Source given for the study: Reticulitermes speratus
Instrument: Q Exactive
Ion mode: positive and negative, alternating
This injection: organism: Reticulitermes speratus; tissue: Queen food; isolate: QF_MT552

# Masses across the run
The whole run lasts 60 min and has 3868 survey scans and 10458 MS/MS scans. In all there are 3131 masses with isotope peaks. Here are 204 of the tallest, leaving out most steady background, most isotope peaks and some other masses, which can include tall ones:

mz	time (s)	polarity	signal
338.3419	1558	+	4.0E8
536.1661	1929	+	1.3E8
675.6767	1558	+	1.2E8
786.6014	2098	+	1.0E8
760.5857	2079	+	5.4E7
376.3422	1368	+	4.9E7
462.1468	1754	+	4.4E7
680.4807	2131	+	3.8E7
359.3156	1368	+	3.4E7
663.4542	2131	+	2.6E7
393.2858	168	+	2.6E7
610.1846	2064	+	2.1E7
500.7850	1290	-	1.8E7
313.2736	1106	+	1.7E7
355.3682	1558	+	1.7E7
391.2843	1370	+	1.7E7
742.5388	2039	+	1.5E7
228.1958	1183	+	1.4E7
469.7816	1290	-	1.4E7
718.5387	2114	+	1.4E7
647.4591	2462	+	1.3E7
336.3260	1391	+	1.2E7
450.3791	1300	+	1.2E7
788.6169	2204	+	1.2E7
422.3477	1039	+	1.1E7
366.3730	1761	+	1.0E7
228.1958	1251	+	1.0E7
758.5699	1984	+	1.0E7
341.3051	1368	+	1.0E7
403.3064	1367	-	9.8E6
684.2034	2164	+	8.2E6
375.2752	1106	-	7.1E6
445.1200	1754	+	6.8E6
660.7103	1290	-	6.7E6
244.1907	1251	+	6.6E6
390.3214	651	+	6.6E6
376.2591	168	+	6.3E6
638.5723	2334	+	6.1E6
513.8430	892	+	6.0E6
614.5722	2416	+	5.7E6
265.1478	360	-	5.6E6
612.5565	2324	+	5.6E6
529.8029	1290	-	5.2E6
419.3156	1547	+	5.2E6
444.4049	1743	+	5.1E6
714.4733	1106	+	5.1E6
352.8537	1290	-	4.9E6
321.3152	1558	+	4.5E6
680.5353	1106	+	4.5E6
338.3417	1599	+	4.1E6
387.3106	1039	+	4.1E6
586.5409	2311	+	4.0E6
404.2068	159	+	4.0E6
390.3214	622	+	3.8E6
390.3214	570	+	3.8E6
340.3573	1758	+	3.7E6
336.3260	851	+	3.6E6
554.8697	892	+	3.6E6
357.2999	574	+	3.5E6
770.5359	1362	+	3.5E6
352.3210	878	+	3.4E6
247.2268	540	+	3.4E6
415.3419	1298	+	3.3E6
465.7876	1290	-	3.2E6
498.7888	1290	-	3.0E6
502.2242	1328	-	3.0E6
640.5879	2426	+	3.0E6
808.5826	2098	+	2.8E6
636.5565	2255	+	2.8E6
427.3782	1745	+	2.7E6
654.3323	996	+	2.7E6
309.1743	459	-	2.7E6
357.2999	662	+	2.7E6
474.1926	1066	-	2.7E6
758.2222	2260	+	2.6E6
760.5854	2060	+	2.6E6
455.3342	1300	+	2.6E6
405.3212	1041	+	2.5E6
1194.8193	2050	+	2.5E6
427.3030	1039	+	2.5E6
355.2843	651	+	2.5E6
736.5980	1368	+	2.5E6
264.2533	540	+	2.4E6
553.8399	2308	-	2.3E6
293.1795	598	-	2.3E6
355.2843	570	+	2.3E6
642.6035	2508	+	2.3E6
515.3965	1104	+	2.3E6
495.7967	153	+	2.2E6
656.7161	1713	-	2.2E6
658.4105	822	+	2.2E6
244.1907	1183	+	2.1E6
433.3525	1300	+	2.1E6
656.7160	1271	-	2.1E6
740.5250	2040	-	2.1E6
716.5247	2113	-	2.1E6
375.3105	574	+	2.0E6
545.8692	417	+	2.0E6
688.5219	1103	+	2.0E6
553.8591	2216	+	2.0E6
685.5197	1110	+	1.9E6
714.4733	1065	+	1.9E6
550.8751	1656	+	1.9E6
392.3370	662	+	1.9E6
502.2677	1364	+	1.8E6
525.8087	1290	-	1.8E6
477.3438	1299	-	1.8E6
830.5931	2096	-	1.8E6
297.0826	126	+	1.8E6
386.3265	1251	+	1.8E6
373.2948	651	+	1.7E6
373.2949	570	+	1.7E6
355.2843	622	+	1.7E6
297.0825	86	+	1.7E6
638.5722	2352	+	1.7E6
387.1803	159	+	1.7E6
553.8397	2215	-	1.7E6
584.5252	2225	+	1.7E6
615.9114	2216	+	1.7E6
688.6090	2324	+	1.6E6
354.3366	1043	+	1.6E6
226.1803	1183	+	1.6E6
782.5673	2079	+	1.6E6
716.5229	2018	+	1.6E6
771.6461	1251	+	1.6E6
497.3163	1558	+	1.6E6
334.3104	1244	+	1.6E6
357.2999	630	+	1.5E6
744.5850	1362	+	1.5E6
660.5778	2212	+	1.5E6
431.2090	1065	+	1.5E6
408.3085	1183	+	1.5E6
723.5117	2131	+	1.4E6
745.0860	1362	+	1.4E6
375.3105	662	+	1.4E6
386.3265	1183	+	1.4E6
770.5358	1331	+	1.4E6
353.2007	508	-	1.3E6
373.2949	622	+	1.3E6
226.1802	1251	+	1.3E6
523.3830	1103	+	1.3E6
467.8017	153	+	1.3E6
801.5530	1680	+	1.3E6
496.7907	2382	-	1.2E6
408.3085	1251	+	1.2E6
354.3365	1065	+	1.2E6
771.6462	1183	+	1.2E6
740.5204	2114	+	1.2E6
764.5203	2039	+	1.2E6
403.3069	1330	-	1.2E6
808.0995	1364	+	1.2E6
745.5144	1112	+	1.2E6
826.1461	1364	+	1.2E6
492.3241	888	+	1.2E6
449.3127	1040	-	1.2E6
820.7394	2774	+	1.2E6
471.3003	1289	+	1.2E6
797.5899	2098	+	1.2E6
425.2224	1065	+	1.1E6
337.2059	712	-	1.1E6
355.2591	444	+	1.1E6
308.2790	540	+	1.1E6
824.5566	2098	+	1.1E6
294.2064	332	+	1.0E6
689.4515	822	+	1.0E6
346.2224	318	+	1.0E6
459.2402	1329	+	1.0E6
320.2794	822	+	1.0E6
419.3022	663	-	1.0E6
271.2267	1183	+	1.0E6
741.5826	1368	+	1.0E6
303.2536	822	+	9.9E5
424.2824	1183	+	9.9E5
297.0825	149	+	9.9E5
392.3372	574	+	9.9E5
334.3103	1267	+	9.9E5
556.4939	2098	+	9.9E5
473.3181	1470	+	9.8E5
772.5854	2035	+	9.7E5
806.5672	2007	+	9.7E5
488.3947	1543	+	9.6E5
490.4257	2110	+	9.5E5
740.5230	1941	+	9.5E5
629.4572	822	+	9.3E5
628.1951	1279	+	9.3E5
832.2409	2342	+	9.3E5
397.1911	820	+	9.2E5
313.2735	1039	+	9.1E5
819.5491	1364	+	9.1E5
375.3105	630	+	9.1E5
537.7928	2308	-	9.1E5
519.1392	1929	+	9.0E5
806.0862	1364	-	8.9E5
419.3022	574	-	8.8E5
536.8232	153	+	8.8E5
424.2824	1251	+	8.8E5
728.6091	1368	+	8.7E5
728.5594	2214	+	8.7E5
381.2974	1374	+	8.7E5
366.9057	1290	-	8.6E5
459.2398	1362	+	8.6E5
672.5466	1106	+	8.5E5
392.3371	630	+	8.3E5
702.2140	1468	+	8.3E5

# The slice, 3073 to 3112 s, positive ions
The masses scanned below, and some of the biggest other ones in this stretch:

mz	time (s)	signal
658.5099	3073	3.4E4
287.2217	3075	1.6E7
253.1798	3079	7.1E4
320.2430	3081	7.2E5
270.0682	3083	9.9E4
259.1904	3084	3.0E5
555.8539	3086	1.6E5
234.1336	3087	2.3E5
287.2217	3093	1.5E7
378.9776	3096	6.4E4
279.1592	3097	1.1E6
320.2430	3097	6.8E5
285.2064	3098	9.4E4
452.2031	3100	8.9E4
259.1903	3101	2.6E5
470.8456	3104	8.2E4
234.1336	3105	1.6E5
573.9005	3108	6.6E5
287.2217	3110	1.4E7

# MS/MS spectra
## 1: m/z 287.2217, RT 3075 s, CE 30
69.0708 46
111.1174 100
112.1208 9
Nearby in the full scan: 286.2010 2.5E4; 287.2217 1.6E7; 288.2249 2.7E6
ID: [M+H]+ of C16H30O4: 2,2,4-Trimethyl-1,3-pentadienol diisobutyrate, CC(C)C(=O)OCC(C)(C)C(OC(=O)C(C)C)C(C)C. Likely class: Carboxylic acids and derivatives.
Candidates for C16H30O4 [M+H]+, with the chance of each: 2,2,4-Trimethyl-1,3-pentadienol diisobutyrate, CC(C)C(=O)OCC(C)(C)C(OC(=O)C(C)C)C(C)C (93%) | not listed (7%)
Peaks: 111.1174 C8H15+ | 69.0708 C5H9+

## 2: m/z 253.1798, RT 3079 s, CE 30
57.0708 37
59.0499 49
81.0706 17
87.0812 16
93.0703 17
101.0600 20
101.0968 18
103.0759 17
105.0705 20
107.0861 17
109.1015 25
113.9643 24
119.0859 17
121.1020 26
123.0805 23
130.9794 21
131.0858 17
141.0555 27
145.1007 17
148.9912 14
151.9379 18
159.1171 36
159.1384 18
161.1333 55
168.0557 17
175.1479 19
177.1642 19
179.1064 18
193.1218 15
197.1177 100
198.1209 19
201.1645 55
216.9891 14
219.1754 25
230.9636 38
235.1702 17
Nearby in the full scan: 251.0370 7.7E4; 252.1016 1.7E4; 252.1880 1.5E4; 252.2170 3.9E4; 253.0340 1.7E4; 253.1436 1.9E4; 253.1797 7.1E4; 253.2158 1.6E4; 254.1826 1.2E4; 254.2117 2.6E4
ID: Composition C15H25O3+; not identified further.
Peaks: 235.1702 C15H23O2+ (loss of H2O) | 197.1177 C11H17O3+ (loss of C4H8) | 179.1064 C11H15O2+ (loss of C4H10O) | 177.1642 C13H21+ (loss of C2H4O3) | 175.1479 C13H19+ (loss of C2H6O3) | 161.1333 C12H17+ (loss of C3H8O3) | 159.1384 C9H19O2+ (loss of C6H6O) | 159.1171 C12H15+ | 141.0555 C7H9O3+ | 131.0858 C10H11+ | 123.0805 C8H11O+ | 121.1020 C9H13+ | 119.0859 C9H11+ | 109.1015 C8H13+ | 107.0861 C8H11+ | 105.0705 C8H9+ | 103.0759 C5H11O2+ | 101.0968 C6H13O+ | 101.0600 C5H9O2+ | 93.0703 C7H9+ | 87.0812 C5H11O+ | 81.0706 C6H9+ | 59.0499 C3H7O+ | 57.0708 C4H9+

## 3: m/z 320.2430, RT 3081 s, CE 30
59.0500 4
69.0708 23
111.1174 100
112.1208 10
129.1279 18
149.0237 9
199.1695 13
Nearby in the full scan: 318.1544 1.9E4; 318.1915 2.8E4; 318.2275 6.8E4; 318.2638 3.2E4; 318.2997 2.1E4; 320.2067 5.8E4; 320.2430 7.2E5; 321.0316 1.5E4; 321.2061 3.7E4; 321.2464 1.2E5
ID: C16H34NO5+; most likely C16H30O5 as [M+NH4]+. No structure assigned.
Peaks: 199.1695 C12H23O2+ | 129.1279 C8H17O+ | 111.1174 C8H15+ | 69.0708 C5H9+ | 59.0500 C3H7O+

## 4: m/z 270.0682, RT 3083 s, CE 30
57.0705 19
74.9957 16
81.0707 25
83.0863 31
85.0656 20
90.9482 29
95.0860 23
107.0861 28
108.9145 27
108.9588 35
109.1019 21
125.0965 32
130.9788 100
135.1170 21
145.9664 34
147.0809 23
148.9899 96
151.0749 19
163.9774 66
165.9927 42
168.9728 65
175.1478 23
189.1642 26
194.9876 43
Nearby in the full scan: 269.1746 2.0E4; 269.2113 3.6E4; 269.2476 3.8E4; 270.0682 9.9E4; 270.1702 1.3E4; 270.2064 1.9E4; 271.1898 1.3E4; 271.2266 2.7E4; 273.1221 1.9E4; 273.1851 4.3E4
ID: Likely iron adduct ion: FeC9H23O3Cl+.

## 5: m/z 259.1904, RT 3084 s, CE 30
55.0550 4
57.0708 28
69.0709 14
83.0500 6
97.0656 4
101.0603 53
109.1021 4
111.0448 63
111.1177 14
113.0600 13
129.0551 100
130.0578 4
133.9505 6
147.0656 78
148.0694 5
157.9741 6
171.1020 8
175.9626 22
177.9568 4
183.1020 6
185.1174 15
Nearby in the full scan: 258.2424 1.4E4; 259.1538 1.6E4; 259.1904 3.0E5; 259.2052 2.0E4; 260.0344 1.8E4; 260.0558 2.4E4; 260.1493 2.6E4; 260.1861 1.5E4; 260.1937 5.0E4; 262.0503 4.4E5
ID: C14H27O4+; most likely C14H26O4 as [M+H]+. No structure assigned. Likely class: Fatty Acyls.
Candidates for C14H26O4 [M+H]+, with the chance of each: Diisobutyl adipate, CC(C)COC(=O)CCCCC(=O)OCC(C)C (49%) | dibutyladipate, CCCCOC(=O)CCCCC(=O)OCCCC (13%) | not listed (38%)
Peaks: 185.1174 C10H17O3+ (loss of C4H10O) | 171.1020 C9H15O3+ (loss of C5H12O) | 147.0656 C6H11O4+ | 129.0551 C6H9O3+ | 113.0600 C6H9O2+ | 111.1177 C8H15+ | 111.0448 C6H7O2+ | 109.1021 C8H13+ | 101.0603 C5H9O2+ | 97.0656 C6H9O+ | 83.0500 C5H7O+ | 69.0709 C5H9+ | 57.0708 C4H9+ | 55.0550 C4H7+

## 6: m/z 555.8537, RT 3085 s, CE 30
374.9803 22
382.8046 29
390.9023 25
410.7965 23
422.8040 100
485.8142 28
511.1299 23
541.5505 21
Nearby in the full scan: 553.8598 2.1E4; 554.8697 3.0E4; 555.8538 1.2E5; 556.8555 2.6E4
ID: Likely inorganic or metal-containing ion.

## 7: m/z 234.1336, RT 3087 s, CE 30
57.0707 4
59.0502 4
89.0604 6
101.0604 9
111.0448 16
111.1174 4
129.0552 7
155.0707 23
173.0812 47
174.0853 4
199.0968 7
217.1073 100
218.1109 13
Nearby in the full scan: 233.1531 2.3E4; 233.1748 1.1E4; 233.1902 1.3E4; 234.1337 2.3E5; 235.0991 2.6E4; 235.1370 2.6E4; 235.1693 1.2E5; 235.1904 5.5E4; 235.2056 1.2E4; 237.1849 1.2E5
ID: Composition C10H20NO5+; not identified further.
Peaks: 217.1073 C10H17O5+ (loss of NH3) | 199.0968 C10H15O4+ (loss of H2O + NH3) | 173.0812 C8H13O4+ (loss of C2H7NO) | 155.0707 C8H11O3+ | 129.0552 C6H9O3+ | 111.1174 C8H15+ | 111.0448 C6H7O2+ | 101.0604 C5H9O2+ | 89.0604 C4H9O2+ | 59.0502 C3H7O+ | 57.0707 C4H9+

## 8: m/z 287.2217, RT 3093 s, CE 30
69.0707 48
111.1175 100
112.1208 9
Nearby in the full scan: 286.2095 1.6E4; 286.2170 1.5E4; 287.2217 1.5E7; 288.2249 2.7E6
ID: [M+H]+ of C16H30O4: 2,2,4-Trimethyl-1,3-pentadienol diisobutyrate, CC(C)C(=O)OCC(C)(C)C(OC(=O)C(C)C)C(C)C. Likely class: Carboxylic acids and derivatives.
Candidates for C16H30O4 [M+H]+, with the chance of each: 2,2,4-Trimethyl-1,3-pentadienol diisobutyrate, CC(C)C(=O)OCC(C)(C)C(OC(=O)C(C)C)C(C)C (93%) | not listed (7%)
Peaks: 111.1175 C8H15+ | 69.0707 C5H9+

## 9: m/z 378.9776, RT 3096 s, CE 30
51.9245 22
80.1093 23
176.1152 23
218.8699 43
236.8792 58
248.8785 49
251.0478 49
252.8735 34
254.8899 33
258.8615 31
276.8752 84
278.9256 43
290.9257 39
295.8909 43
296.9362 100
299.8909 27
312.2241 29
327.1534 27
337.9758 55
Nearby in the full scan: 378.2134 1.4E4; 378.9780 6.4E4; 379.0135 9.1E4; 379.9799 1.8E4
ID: Likely inorganic or metal-containing ion. The spectrum may be mixed.

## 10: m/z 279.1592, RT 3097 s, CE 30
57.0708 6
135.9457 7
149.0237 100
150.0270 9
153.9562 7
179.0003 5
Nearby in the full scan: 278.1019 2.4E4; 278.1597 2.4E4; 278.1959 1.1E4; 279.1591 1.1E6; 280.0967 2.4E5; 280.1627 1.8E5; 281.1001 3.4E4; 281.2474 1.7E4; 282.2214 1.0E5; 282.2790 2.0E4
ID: C16H23O4+; most likely C16H22O4 as [M+H]+. No structure assigned.
Peaks: 149.0237 C8H5O3+ | 57.0708 C4H9+

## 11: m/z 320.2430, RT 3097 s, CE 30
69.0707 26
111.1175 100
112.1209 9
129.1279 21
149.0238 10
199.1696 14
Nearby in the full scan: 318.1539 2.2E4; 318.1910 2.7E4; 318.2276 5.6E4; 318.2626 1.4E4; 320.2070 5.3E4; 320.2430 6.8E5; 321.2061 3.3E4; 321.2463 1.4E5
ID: C16H34NO5+; most likely C16H30O5 as [M+NH4]+. No structure assigned.
Peaks: 199.1696 C12H23O2+ | 129.1279 C8H17O+ | 111.1175 C8H15+ | 69.0707 C5H9+

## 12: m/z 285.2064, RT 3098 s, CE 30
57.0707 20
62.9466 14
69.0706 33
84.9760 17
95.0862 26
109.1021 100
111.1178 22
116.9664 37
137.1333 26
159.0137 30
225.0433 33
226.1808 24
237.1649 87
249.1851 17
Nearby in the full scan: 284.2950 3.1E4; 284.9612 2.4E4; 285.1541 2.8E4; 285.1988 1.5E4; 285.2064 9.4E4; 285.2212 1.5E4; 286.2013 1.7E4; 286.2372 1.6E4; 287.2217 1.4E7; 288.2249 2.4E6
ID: No confident formula. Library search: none. The spectrum may be mixed.

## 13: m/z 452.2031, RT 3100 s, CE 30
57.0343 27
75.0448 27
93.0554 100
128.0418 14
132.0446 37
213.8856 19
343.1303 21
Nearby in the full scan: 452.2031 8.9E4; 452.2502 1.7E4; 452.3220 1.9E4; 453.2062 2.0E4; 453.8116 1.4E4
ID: C21H30N3O8+; most likely C21H26N2O8 as [M+NH4]+. No structure assigned.
Candidates for C21H26N2O8 [M+NH4]+, with the chance of each: O=C(Nc1ccc(Cc2ccc(NC(=O)OCC(O)CO)cc2)cc1)OCC(O)CO (in silico) (21%) | O=C(Nc1ccc(Cc2ccc(NC(=O)OC(CO)CO)cc2)cc1)OC(CO)CO (6%) | not listed (73%)
Peaks: 343.1303 C18H19N2O5+ | 132.0446 C8H6NO+ | 93.0554 C3H9O3+ | 75.0448 C3H7O2+ | 57.0343 C3H5O+

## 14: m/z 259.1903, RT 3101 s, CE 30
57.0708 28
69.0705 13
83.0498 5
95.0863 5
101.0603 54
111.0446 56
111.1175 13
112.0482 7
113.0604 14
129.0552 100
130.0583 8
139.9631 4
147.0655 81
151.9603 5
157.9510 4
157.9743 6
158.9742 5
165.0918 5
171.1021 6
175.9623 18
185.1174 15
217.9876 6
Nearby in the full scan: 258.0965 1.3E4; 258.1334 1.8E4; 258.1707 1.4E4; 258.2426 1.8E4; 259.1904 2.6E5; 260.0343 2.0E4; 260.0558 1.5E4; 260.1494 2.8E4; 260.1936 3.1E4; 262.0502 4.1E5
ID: C14H27O4+; most likely C14H26O4 as [M+H]+. No structure assigned.
Candidates for C14H26O4 [M+H]+, with the chance of each: Diisobutyl adipate, CC(C)COC(=O)CCCCC(=O)OCC(C)C (49%) | dibutyladipate, CCCCOC(=O)CCCCC(=O)OCCCC (13%) | not listed (38%)
Peaks: 185.1174 C10H17O3+ (loss of C4H10O) | 171.1021 C9H15O3+ (loss of C5H12O) | 147.0655 C6H11O4+ | 129.0552 C6H9O3+ | 113.0604 C6H9O2+ | 111.1175 C8H15+ | 111.0446 C6H7O2+ | 101.0603 C5H9O2+ | 95.0863 C7H11+ | 83.0498 C5H7O+ | 69.0705 C5H9+ | 57.0708 C4H9+

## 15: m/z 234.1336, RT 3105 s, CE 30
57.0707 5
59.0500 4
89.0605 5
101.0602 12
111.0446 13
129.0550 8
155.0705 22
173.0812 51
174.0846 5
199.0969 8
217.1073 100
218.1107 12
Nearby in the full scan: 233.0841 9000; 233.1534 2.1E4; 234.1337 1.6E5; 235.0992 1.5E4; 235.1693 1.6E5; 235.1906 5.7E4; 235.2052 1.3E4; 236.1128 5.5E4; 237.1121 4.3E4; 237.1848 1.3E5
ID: Composition C10H20NO5+; not identified further.
Peaks: 217.1073 C10H17O5+ (loss of NH3) | 199.0969 C10H15O4+ (loss of H2O + NH3) | 173.0812 C8H13O4+ (loss of C2H7NO) | 155.0705 C8H11O3+ | 129.0550 C6H9O3+ | 111.0446 C6H7O2+ | 101.0602 C5H9O2+ | 89.0605 C4H9O2+ | 59.0500 C3H7O+ | 57.0707 C4H9+

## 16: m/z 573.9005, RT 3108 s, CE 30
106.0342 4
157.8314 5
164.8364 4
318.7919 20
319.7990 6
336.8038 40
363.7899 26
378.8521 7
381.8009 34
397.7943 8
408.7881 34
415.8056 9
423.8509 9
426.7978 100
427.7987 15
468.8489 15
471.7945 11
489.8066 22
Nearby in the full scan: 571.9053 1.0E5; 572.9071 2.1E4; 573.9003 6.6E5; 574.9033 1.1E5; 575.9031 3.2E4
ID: Likely inorganic or metal-containing ion.

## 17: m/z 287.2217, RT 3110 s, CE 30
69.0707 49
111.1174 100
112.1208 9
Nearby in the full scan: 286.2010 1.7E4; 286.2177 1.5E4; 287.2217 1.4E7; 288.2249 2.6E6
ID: [M+H]+ of C16H30O4: 2,2,4-Trimethyl-1,3-pentadienol diisobutyrate, CC(C)C(=O)OCC(C)(C)C(OC(=O)C(C)C)C(C)C. Likely class: Carboxylic acids and derivatives.
Candidates for C16H30O4 [M+H]+, with the chance of each: 2,2,4-Trimethyl-1,3-pentadienol diisobutyrate, CC(C)C(=O)OCC(C)(C)C(OC(=O)C(C)C)C(C)C (93%) | not listed (7%)
Peaks: 111.1174 C8H15+ | 69.0707 C5H9+

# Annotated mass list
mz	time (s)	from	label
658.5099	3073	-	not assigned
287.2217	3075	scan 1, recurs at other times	2,2,4-Trimethyl-1,3-pentadienol diisobutyrate, C16H30O4 [M+H]+, usually a lab contaminant (perhaps background, or a peak's tail)
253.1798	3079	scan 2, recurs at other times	C15H25O3+ (perhaps background, or a peak's tail)
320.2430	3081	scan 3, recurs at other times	probably C16H30O5 [M+NH4]+ (perhaps background, or a peak's tail)
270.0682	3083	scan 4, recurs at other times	probably an iron adduct ion (perhaps background, or a peak's tail)
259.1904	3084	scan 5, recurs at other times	probably C14H26O4 [M+H]+ (perhaps background, or a peak's tail)
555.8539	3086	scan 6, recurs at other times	probably an inorganic or metal-containing ion (perhaps background, or a peak's tail)
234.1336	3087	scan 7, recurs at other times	C10H20NO5+ (perhaps background, or a peak's tail)
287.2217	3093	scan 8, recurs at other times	2,2,4-Trimethyl-1,3-pentadienol diisobutyrate, C16H30O4 [M+H]+, usually a lab contaminant (perhaps background, or a peak's tail)
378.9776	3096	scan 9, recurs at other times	probably an inorganic or metal-containing ion (perhaps background, or a peak's tail)
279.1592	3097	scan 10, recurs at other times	probably C16H22O4 [M+H]+ (perhaps background, or a peak's tail)
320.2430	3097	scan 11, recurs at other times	probably C16H30O5 [M+NH4]+ (perhaps background, or a peak's tail)
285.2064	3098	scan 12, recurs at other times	not assigned (perhaps background, or a peak's tail)
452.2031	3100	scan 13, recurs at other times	probably C21H26N2O8 [M+NH4]+ (perhaps background, or a peak's tail)
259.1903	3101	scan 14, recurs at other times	probably C14H26O4 [M+H]+ (perhaps background, or a peak's tail)
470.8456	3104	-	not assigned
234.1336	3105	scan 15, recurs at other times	C10H20NO5+ (perhaps background, or a peak's tail)
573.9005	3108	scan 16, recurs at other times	probably an inorganic or metal-containing ion (perhaps background, or a peak's tail)
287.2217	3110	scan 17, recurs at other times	2,2,4-Trimethyl-1,3-pentadienol diisobutyrate, C16H30O4 [M+H]+, usually a lab contaminant (perhaps background, or a peak's tail)